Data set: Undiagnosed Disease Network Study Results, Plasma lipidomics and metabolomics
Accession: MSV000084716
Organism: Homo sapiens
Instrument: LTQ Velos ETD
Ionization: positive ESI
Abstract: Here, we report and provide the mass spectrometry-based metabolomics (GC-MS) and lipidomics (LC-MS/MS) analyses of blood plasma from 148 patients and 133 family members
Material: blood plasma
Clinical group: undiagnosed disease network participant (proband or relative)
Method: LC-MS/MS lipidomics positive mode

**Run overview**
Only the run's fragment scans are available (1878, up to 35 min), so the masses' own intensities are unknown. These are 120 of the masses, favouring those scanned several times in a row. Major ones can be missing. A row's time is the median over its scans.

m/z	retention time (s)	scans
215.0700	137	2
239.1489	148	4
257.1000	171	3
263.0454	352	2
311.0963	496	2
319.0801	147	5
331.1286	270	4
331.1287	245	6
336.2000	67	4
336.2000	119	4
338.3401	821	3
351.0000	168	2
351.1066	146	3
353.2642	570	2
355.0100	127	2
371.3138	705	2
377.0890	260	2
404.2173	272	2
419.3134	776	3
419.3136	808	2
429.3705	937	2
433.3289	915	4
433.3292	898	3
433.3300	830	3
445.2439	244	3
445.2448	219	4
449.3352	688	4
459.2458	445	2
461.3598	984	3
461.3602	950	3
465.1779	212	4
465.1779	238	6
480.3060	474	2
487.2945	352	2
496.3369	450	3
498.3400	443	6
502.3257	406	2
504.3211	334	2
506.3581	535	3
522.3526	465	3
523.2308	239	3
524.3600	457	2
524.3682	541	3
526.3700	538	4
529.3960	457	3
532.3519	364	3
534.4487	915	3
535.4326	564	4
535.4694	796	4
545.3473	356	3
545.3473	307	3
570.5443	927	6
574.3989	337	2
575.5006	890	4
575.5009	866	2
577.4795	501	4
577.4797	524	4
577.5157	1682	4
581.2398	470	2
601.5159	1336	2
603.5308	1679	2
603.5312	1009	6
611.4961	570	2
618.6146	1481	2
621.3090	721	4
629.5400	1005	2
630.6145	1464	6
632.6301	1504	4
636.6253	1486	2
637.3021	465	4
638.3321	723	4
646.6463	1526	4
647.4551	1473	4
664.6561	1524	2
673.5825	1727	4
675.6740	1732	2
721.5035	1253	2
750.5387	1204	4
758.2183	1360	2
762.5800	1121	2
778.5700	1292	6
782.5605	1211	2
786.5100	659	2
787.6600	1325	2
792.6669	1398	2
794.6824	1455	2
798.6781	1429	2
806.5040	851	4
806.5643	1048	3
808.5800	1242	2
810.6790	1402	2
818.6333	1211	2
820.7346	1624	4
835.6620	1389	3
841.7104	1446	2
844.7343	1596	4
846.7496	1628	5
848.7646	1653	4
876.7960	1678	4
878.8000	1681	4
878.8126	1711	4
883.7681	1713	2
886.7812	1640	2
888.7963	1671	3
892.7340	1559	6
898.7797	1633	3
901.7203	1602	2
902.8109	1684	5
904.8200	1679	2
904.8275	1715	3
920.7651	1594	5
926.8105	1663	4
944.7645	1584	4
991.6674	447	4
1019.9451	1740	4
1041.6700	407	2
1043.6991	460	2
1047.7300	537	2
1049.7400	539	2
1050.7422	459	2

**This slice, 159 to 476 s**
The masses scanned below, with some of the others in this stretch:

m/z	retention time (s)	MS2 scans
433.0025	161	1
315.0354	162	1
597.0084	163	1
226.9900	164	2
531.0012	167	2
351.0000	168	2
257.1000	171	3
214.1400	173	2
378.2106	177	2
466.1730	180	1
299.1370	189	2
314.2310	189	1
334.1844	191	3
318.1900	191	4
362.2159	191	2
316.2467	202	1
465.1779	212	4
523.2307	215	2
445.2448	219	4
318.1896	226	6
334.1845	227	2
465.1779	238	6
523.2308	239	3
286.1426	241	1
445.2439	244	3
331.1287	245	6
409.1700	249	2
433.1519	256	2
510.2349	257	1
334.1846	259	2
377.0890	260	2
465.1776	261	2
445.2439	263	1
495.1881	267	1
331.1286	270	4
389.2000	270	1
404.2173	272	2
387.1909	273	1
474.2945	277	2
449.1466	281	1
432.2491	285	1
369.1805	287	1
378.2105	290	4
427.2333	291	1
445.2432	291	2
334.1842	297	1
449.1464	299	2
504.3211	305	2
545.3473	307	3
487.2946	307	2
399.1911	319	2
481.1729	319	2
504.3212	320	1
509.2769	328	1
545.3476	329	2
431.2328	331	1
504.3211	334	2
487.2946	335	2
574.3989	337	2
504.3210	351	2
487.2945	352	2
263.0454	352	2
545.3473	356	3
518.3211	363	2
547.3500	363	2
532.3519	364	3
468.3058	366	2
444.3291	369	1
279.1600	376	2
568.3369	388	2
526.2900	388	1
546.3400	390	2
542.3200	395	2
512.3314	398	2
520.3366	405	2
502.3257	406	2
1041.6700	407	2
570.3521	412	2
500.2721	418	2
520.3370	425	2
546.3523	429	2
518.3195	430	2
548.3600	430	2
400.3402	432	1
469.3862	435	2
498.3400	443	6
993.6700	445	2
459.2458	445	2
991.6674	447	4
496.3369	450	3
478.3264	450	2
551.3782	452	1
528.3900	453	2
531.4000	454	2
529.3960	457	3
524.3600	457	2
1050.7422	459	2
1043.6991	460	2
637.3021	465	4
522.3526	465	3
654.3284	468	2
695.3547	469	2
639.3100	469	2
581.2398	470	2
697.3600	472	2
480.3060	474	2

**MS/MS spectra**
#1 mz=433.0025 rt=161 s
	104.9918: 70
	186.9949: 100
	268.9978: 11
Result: Probably not a sample metabolite as such: salt cluster ion, C10H15O10Na6+. (p = 0.87)

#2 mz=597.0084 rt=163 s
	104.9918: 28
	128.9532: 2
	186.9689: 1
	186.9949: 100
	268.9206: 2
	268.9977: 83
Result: Probably not a sample metabolite as such: salt cluster ion, C14H21O14Na8+. (p = 0.94)

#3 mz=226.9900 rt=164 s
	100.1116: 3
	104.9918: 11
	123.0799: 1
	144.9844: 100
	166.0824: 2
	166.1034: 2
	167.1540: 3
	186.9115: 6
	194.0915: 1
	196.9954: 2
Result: Reads as inorganic or metal-containing ion. (p = 0.80)

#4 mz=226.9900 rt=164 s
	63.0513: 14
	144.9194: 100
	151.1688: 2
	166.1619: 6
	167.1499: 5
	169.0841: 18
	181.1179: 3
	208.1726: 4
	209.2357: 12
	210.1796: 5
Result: Reads as inorganic or metal-containing ion. This scan alone may not settle the call. (p = 0.78)

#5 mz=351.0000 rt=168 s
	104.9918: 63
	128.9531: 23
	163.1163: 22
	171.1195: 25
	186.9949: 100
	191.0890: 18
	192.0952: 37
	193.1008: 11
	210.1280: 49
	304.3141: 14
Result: Probably not a sample metabolite as such: salt cluster ion, C8H12O8Na5+. This scan alone may not settle the call. (p = 0.95)

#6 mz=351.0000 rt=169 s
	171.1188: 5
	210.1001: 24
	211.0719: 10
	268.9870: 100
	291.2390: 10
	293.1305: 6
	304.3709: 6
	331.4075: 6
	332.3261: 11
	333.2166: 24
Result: Probably not a sample metabolite as such: salt cluster ion, C8H12O8Na5+. This scan alone may not settle the call. (p = 0.95)

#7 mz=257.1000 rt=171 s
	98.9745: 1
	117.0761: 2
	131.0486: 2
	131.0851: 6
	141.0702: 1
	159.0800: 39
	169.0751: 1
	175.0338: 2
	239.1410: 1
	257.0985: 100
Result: Best ion formula, uncertain: C16H17OS+. (p = 0.65).
Peak formulas, by exact mass:
131.0486 C9H7O+
131.0851 C10H11+
159.0800 C11H11O+
257.0985 C16H17OS+ (precursor)

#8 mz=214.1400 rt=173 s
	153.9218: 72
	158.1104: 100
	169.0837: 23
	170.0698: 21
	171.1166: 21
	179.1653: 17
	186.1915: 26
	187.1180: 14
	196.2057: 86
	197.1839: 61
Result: Precursor loses C2H7N to 169.0837.

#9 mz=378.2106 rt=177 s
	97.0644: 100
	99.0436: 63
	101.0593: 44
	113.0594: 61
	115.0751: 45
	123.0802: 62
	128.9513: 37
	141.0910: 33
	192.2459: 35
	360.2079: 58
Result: Best ion formula, uncertain: C17H32NO8+. This scan alone may not settle the call. (p = 0.73).
Peak formulas, by exact mass:
97.0644 C6H9O+
99.0436 C5H7O2+
101.0593 C5H9O2+
113.0594 C6H9O2+
115.0751 C6H11O2+
123.0802 C8H11O+
141.0910 C8H13O2+

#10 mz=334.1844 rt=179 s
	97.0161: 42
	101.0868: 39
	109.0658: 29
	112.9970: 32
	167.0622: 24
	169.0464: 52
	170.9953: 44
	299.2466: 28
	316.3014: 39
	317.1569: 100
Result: Composition C15H28NO7+; not identified further. This scan alone may not settle the call. Some main peaks are unassigned, so the spectrum may be mixed.

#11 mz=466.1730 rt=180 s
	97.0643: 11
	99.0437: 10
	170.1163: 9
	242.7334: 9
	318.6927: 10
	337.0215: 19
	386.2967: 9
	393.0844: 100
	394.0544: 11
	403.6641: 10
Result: Low-mass fragments fit 99.0437 C5H7O2+, 97.0643 C6H9O+.

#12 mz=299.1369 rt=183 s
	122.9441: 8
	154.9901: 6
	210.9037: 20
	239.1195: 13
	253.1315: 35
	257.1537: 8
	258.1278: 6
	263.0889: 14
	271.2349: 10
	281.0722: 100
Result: Best ion formula, uncertain: C17H19N2O3+. This scan alone may not settle the call. Some main peaks are unassigned, so the spectrum may be mixed.

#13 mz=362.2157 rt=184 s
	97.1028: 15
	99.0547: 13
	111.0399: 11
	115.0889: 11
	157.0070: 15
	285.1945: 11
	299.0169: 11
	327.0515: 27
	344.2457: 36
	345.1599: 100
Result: Composition C17H32NO7+; not identified further. This scan alone may not settle the call. Some main peaks are unassigned, so the spectrum may be mixed.

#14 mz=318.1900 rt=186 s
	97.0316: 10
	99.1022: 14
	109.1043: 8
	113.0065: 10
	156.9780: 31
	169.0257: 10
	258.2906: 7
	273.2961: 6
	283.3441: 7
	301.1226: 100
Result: Composition C15H28NO6+; not identified further. This scan alone may not settle the call. Some main peaks are unassigned, so the spectrum may be mixed.

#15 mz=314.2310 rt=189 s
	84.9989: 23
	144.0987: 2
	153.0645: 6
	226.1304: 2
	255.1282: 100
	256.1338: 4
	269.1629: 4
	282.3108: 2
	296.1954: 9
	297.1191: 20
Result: Composition C17H32NO4+; not identified further. This scan alone may not settle the call. Some main peaks are unassigned, so the spectrum may be mixed.

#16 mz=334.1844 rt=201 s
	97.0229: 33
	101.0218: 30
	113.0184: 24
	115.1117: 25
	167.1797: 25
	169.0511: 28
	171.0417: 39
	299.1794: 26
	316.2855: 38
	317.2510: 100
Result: Composition C15H28NO7+; not identified further. This scan alone may not settle the call. Some main peaks are unassigned, so the spectrum may be mixed.

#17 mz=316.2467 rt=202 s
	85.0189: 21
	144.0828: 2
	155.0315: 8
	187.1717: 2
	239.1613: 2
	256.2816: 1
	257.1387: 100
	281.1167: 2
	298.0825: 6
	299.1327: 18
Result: Composition C17H34NO4+; not identified further. This scan alone may not settle the call. Some main peaks are unassigned, so the spectrum may be mixed.

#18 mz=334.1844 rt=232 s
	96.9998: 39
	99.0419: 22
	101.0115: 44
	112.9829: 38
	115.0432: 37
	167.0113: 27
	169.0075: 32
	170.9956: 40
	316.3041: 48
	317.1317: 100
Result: Composition C15H28NO7+; not identified further. This scan alone may not settle the call. Some main peaks are unassigned, so the spectrum may be mixed.

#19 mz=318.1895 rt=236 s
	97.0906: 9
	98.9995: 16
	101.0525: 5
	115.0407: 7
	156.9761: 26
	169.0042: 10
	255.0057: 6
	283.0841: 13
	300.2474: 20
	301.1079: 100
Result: Composition C15H28NO6+; not identified further. This scan alone may not settle the call. Some main peaks are unassigned, so the spectrum may be mixed.

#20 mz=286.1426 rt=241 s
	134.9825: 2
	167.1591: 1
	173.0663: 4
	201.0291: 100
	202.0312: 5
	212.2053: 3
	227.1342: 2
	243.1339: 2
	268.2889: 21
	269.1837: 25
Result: Best ion formula, uncertain: C17H20NO3+. This scan alone may not settle the call. Some main peaks are unassigned, so the spectrum may be mixed.

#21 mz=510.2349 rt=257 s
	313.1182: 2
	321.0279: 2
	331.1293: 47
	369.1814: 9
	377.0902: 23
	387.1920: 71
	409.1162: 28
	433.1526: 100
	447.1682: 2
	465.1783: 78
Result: Precursor loses C2H7N to 465.1783.

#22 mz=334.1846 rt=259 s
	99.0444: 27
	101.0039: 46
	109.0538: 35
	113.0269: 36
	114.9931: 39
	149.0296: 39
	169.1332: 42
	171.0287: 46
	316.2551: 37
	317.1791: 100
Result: Composition C15H28NO7+; not identified further. This scan alone may not settle the call. Some main peaks are unassigned, so the spectrum may be mixed.

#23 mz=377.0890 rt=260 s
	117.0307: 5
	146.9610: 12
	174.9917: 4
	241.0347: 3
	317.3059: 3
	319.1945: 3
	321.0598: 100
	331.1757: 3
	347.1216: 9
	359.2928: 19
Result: Probably not a sample metabolite as such: calcium adduct ion, CaC17H21O7+. This scan alone may not settle the call. (p = 0.77)

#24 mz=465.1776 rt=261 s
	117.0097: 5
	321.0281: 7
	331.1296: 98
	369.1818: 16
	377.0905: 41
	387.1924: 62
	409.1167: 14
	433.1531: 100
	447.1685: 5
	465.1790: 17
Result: Precursor loses CH4O to 433.1531, C4H8 to 409.1167. Tentative formulas, best first: C20H35O8P2+ 0.81. Top candidate: [M+H]+ of C20H34O8P2. Under C20H35O8P2+: assigned product ions: 447.1685 C20H33O7P2+, 433.1531 C19H31O7P2+, 409.1167 C16H27O8P2+, 377.0905 C15H23O7P2+, 369.1818 C19H30O5P+, 321.0281 C11H15O7P2+.

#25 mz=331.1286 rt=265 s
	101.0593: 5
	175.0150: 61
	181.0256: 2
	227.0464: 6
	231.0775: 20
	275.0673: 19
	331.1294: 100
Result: Best ion formula, uncertain: C15H24O6P+. (p = 0.50).
Peak formulas, by exact mass:
101.0593 C5H9O2+
175.0150 C6H8O4P+
227.0464 C10H12O4P+
231.0775 C10H16O4P+
275.0673 C11H16O6P+
331.1294 C15H24O6P+ (precursor)
Ranked candidates for C15H23O6P [M+H]+:
15% CCCCOP(=O)(OCC1(CO)COC1)Oc1ccccc1 (in silico)
85% something else

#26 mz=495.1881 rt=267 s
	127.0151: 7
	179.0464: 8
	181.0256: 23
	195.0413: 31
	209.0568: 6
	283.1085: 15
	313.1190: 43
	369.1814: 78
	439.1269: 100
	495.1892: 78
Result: Precursor loses C4H8 to 439.1269. Tentative formulas, best first: C21H37O9P2+ 0.84. Top candidate: [M+H]+ of C21H36O9P2. Under C21H37O9P2+: fragment formulas: 439.1269 C17H29O9P2+, 369.1814 C19H30O5P+, 313.1190 C15H22O5P+, 283.1085 C14H20O4P+, 209.0568 C7H14O5P+, 195.0413 C6H12O5P+, 181.0256 C5H10O5P+, 179.0464 C6H12O4P+, 127.0151 C2H8O4P+.

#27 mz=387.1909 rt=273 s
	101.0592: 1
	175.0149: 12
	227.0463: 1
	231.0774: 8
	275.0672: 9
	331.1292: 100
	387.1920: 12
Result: Precursor loses C4H8 to 331.1292. Tentative formulas, best first: C19H32O6P+ 0.60; C24H28NaO3+ 0.10. Under C19H32O6P+: peaks explained: 331.1292 C15H24O6P+, 275.0672 C11H16O6P+, 231.0774 C10H16O4P+, 175.0149 C6H8O4P+.

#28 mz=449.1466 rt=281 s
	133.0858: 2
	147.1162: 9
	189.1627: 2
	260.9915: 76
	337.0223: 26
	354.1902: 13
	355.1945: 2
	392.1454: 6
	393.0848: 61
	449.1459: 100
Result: Precursor loses C4H8 to 393.0848. Low-mass fragments fit 147.1162 C11H15+.

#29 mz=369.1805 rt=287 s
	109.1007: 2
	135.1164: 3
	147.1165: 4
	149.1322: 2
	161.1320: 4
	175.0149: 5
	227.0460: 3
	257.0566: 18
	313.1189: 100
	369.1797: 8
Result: Best ion formula, uncertain: C21H25N2O4+. This scan alone may not settle the call.

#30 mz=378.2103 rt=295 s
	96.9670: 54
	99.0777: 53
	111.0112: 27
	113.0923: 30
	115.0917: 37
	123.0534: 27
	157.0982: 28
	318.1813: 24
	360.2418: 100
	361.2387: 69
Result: Best ion formula, uncertain: C17H32NO8+. This scan alone may not settle the call. Some main peaks are unassigned, so the spectrum may be mixed.

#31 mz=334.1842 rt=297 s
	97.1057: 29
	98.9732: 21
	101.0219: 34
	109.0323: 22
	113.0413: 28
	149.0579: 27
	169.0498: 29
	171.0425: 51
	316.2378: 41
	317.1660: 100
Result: Composition C15H28NO7+; not identified further. This scan alone may not settle the call. Some main peaks are unassigned, so the spectrum may be mixed.

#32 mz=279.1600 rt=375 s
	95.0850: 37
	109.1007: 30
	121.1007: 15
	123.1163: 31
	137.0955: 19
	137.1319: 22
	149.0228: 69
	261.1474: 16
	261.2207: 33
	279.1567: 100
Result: Low-mass fragments fit 137.1319 C10H17+, 137.0955 C9H13O+, 123.1163 C9H15+, 121.1007 C9H13+, 109.1007 C8H13+, 95.0850 C7H11+.

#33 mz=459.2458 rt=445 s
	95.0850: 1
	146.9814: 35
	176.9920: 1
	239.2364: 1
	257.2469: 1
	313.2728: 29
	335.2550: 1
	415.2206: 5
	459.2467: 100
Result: [M+Na]+ of C21H41O7P; a weak lead is C=COP(=O)(O)OCC(O)COC(=O)CCCCCCCCCCCCCCC or something close to it. (p = 0.51). Class: Glycerophospholipids.
Peak formulas, by exact mass:
146.9814 C2H5NaO4P+
313.2728 C19H37O3+
415.2206 C19H37NaO6P+
459.2467 C21H41NaO7P+ (precursor)
Ranked candidates for C21H41O7P [M+Na]+:
25% C=COP(=O)(O)OCC(O)COC(=O)CCCCCCCCCCCCCCC
10% CCCCCCCCCCCCCCCC(=O)OCC(O)COP1(=O)OCCO1 (in silico)
65% something else

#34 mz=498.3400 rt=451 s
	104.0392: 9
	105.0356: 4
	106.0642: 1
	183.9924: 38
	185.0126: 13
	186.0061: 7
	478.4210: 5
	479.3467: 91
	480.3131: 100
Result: Best ion formula, uncertain: C27H48NO7+. This scan alone may not settle the call. Some main peaks are unassigned, so the spectrum may be mixed.

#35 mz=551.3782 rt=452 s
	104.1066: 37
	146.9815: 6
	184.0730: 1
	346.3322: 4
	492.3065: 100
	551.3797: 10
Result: Precursor loses C3H9N to 492.3065. Low-mass fragments fit 104.1066 C5H14NO+. Possible markers: 104.1066 (choline).

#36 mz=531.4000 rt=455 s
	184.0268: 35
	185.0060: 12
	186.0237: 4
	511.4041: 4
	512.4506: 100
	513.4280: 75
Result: Best ion formula, uncertain: C33H55O5+. This scan alone may not settle the call. Some main peaks are unassigned, so the spectrum may be mixed.

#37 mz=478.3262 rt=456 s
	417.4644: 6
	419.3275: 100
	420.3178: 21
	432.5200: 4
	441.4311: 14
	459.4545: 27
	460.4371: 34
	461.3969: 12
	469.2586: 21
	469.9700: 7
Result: Tentatively the lipid LPC 16:0 (C24H50NO7P, [M+H-H2O]+).

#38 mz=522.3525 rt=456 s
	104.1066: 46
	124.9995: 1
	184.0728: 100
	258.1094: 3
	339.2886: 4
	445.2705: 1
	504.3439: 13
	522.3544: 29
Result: [M+H]+ of LPC 18:1, C26H52NO7P (rule-based lipid annotation).
Peak formulas, by exact mass:
104.1066 C5H14NO+
184.0728 C5H15NO4P+
504.3439 C26H51NO6P+
522.3544 C26H53NO7P+ (precursor)

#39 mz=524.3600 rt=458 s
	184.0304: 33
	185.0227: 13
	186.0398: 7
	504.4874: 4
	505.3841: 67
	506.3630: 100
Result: Best ion formula, uncertain: C26H53NO7P+. What was isolated is the M+2 isotope of that ion.

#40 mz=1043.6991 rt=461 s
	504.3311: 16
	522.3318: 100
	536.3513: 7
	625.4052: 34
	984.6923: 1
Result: Comes out with scan 38, and together they fit one molecule, C26H52NO7P, as [M+H]+ there and [2M+H]+ here. That would make the ion C52H105N2O14P2+.

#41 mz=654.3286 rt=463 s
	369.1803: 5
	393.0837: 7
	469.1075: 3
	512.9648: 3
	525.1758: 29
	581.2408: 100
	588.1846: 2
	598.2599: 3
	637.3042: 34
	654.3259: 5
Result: Best ion formula, uncertain: C33H54NO8P2+. (p = 0.58).
Peak formulas, by exact mass:
369.1803 C19H30O5P+
393.0837 C15H23O8P2+
581.2408 C29H43O8P2+
637.3042 C33H51O8P2+
654.3259 C33H54NO8P2+ (precursor)
Ranked candidates for C33H50O8P2 [M+NH4]+:
33% CC(C)(C)c1ccc(OP2(=O)OCC3(CO2)COP(=O)(Oc2ccc(C(C)(C)C)cc2C(C)(C)C)OC3)c(C(C)(C)C)c1
67% something else

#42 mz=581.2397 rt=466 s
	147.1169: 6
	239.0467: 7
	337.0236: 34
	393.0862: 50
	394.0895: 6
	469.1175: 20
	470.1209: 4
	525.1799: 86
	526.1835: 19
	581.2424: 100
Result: Precursor loses C4H8 to 525.1799. Low-mass fragments fit 147.1169 C11H15+.

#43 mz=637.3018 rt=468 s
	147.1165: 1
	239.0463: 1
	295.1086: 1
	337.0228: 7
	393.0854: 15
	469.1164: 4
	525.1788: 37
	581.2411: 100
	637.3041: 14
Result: Best ion formula, uncertain: C33H51O8P2+. Another ion of the same compound would help confirm this. (p = 0.63).
Peak formulas, by exact mass:
337.0228 C11H15O8P2+
393.0854 C15H23O8P2+
469.1164 C21H27O8P2+
525.1788 C25H35O8P2+
581.2411 C29H43O8P2+
637.3041 C33H51O8P2+ (precursor)

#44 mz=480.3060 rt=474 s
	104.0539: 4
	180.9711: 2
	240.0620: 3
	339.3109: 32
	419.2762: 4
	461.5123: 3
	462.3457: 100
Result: Best ion formula, uncertain: C23H47NO7P+. This scan alone may not settle the call. Some main peaks are unassigned, so the spectrum may be mixed.

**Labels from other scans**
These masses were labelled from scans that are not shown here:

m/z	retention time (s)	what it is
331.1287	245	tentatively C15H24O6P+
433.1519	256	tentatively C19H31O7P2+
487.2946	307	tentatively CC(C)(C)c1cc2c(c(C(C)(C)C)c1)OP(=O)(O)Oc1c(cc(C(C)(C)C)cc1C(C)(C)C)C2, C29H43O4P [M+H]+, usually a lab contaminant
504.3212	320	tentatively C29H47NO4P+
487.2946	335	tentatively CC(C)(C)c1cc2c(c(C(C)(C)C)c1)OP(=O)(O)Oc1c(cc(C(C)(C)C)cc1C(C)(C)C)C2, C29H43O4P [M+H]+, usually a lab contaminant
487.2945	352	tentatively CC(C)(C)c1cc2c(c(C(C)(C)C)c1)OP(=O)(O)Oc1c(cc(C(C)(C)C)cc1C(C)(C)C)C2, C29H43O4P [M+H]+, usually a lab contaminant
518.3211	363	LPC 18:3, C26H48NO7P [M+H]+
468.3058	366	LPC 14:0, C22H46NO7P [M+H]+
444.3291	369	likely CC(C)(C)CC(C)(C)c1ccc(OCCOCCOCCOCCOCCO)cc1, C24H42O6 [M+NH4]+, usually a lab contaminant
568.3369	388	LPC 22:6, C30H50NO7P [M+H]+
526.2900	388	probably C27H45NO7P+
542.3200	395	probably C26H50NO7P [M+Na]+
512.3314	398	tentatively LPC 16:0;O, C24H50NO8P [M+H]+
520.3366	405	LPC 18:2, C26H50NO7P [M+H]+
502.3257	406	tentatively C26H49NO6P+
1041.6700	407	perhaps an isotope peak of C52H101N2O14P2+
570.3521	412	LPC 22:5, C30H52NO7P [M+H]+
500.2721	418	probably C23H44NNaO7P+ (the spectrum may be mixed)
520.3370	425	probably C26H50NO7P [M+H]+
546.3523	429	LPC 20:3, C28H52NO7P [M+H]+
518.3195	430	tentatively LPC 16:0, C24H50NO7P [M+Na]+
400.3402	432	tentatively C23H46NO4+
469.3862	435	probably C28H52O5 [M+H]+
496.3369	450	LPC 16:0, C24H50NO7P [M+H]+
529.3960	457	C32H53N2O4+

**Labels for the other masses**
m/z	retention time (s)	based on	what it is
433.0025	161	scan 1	probably a salt cluster ion
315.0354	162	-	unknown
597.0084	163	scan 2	probably a salt cluster ion
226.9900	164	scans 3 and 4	probably an inorganic or metal-containing ion
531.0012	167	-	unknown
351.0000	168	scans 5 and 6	probably a salt cluster ion
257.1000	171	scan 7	tentatively C16H17OS+
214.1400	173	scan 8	unknown
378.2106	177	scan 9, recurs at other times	tentatively C17H32NO8+ (perhaps background, or a peak's tail)
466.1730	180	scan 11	unknown
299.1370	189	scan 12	tentatively C17H19N2O3+ (the spectrum may be mixed)
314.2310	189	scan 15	probably C17H32NO4+ (the spectrum may be mixed)
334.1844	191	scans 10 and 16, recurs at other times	probably C15H28NO7+ (the spectrum may be mixed) (perhaps background, or a peak's tail)
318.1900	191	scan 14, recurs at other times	probably C15H28NO6+ (the spectrum may be mixed) (perhaps background, or a peak's tail)
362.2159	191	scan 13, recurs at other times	probably C17H32NO7+ (the spectrum may be mixed) (perhaps background, or a peak's tail)
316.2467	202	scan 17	probably C17H34NO4+ (the spectrum may be mixed)
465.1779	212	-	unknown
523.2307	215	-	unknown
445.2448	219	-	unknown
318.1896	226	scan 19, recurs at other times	probably C15H28NO6+ (the spectrum may be mixed) (perhaps background, or a peak's tail)
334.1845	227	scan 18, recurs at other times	probably C15H28NO7+ (the spectrum may be mixed) (perhaps background, or a peak's tail)
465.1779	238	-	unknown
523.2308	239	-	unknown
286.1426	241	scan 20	tentatively C17H20NO3+ (the spectrum may be mixed)
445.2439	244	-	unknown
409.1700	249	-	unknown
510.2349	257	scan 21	unknown
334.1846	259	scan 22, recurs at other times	probably C15H28NO7+ (the spectrum may be mixed) (perhaps background, or a peak's tail)
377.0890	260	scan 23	probably a calcium adduct ion
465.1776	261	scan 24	unknown
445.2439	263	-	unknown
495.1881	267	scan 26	unknown
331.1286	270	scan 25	tentatively C15H24O6P+
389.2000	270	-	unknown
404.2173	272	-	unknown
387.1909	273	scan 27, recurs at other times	unknown (perhaps background, or a peak's tail)
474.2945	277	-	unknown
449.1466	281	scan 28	unknown
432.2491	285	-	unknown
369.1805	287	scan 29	tentatively C21H25N2O4+
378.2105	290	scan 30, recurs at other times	tentatively C17H32NO8+ (the spectrum may be mixed) (perhaps background, or a peak's tail)
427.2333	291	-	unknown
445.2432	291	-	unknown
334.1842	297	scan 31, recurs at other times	probably C15H28NO7+ (the spectrum may be mixed) (perhaps background, or a peak's tail)
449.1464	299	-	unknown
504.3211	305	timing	probably [M+NH4]+ of the molecule that gives 487.2946 (C29H43O4P), usually a lab contaminant
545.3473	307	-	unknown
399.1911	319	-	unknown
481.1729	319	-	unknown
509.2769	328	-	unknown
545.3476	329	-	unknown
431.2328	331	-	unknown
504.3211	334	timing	probably [M+NH4]+ of the molecule that gives 487.2946 (C29H43O4P), usually a lab contaminant
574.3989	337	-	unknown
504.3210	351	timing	probably [M+NH4]+ of the molecule that gives 487.2945 (C29H43O4P), usually a lab contaminant
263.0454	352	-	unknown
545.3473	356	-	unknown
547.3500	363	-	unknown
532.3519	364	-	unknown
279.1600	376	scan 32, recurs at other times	unknown (perhaps background, or a peak's tail)
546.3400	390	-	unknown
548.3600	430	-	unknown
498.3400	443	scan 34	tentatively C27H48NO7+ (the spectrum may be mixed)
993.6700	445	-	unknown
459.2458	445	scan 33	tentatively C=COP(=O)(O)OCC(O)COC(=O)CCCCCCCCCCCCCCC or an isomer, C21H41O7P [M+Na]+
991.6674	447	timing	probably [2M+H]+ of the molecule that gives 496.3369 (LPC 16:0)
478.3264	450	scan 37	tentatively LPC 16:0, C24H50NO7P [M+H-H2O]+
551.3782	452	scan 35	unknown
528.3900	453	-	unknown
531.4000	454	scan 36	tentatively C33H55O5+ (the spectrum may be mixed)
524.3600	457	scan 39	perhaps an isotope peak of C26H53NO7P+
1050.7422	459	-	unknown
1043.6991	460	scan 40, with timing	probably [2M+H]+ of the molecule that gives 522.3526 (LPC 18:1)
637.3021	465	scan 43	tentatively C33H51O8P2+
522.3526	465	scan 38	LPC 18:1, C26H52NO7P [M+H]+
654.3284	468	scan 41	tentatively C33H54NO8P2+
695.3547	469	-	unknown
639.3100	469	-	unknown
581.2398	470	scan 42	unknown
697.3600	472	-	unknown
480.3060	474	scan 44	tentatively C23H47NO7P+ (the spectrum may be mixed)

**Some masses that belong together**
- At 307 s, 2 masses probably come from one molecule, tentatively CC(C)(C)c1cc2c(c(C(C)(C)C)c1)OP(=O)(O)Oc1c(cc(C(C)(C)C)cc1C(C)(C)C)C2 (C29H43O4P), usually a lab contaminant: 487.2946 [M+H]+ and 504.3211 [M+NH4]+.
- At 335 s, 2 masses probably come from one molecule, tentatively CC(C)(C)c1cc2c(c(C(C)(C)C)c1)OP(=O)(O)Oc1c(cc(C(C)(C)C)cc1C(C)(C)C)C2 (C29H43O4P), usually a lab contaminant: 487.2946 [M+H]+ and 504.3211 [M+NH4]+.
- At 352 s, 2 masses probably come from one molecule, tentatively CC(C)(C)c1cc2c(c(C(C)(C)C)c1)OP(=O)(O)Oc1c(cc(C(C)(C)C)cc1C(C)(C)C)C2 (C29H43O4P), usually a lab contaminant: 487.2945 [M+H]+ and 504.3210 [M+NH4]+.
- At 450 s, 2 masses probably come from one molecule, LPC 16:0 (C24H50NO7P): 496.3369 [M+H]+ and 991.6674 [2M+H]+.
- At 465 s, 2 masses probably come from one molecule, LPC 18:1 (C26H52NO7P): 522.3526 [M+H]+ and 1043.6991 [2M+H]+.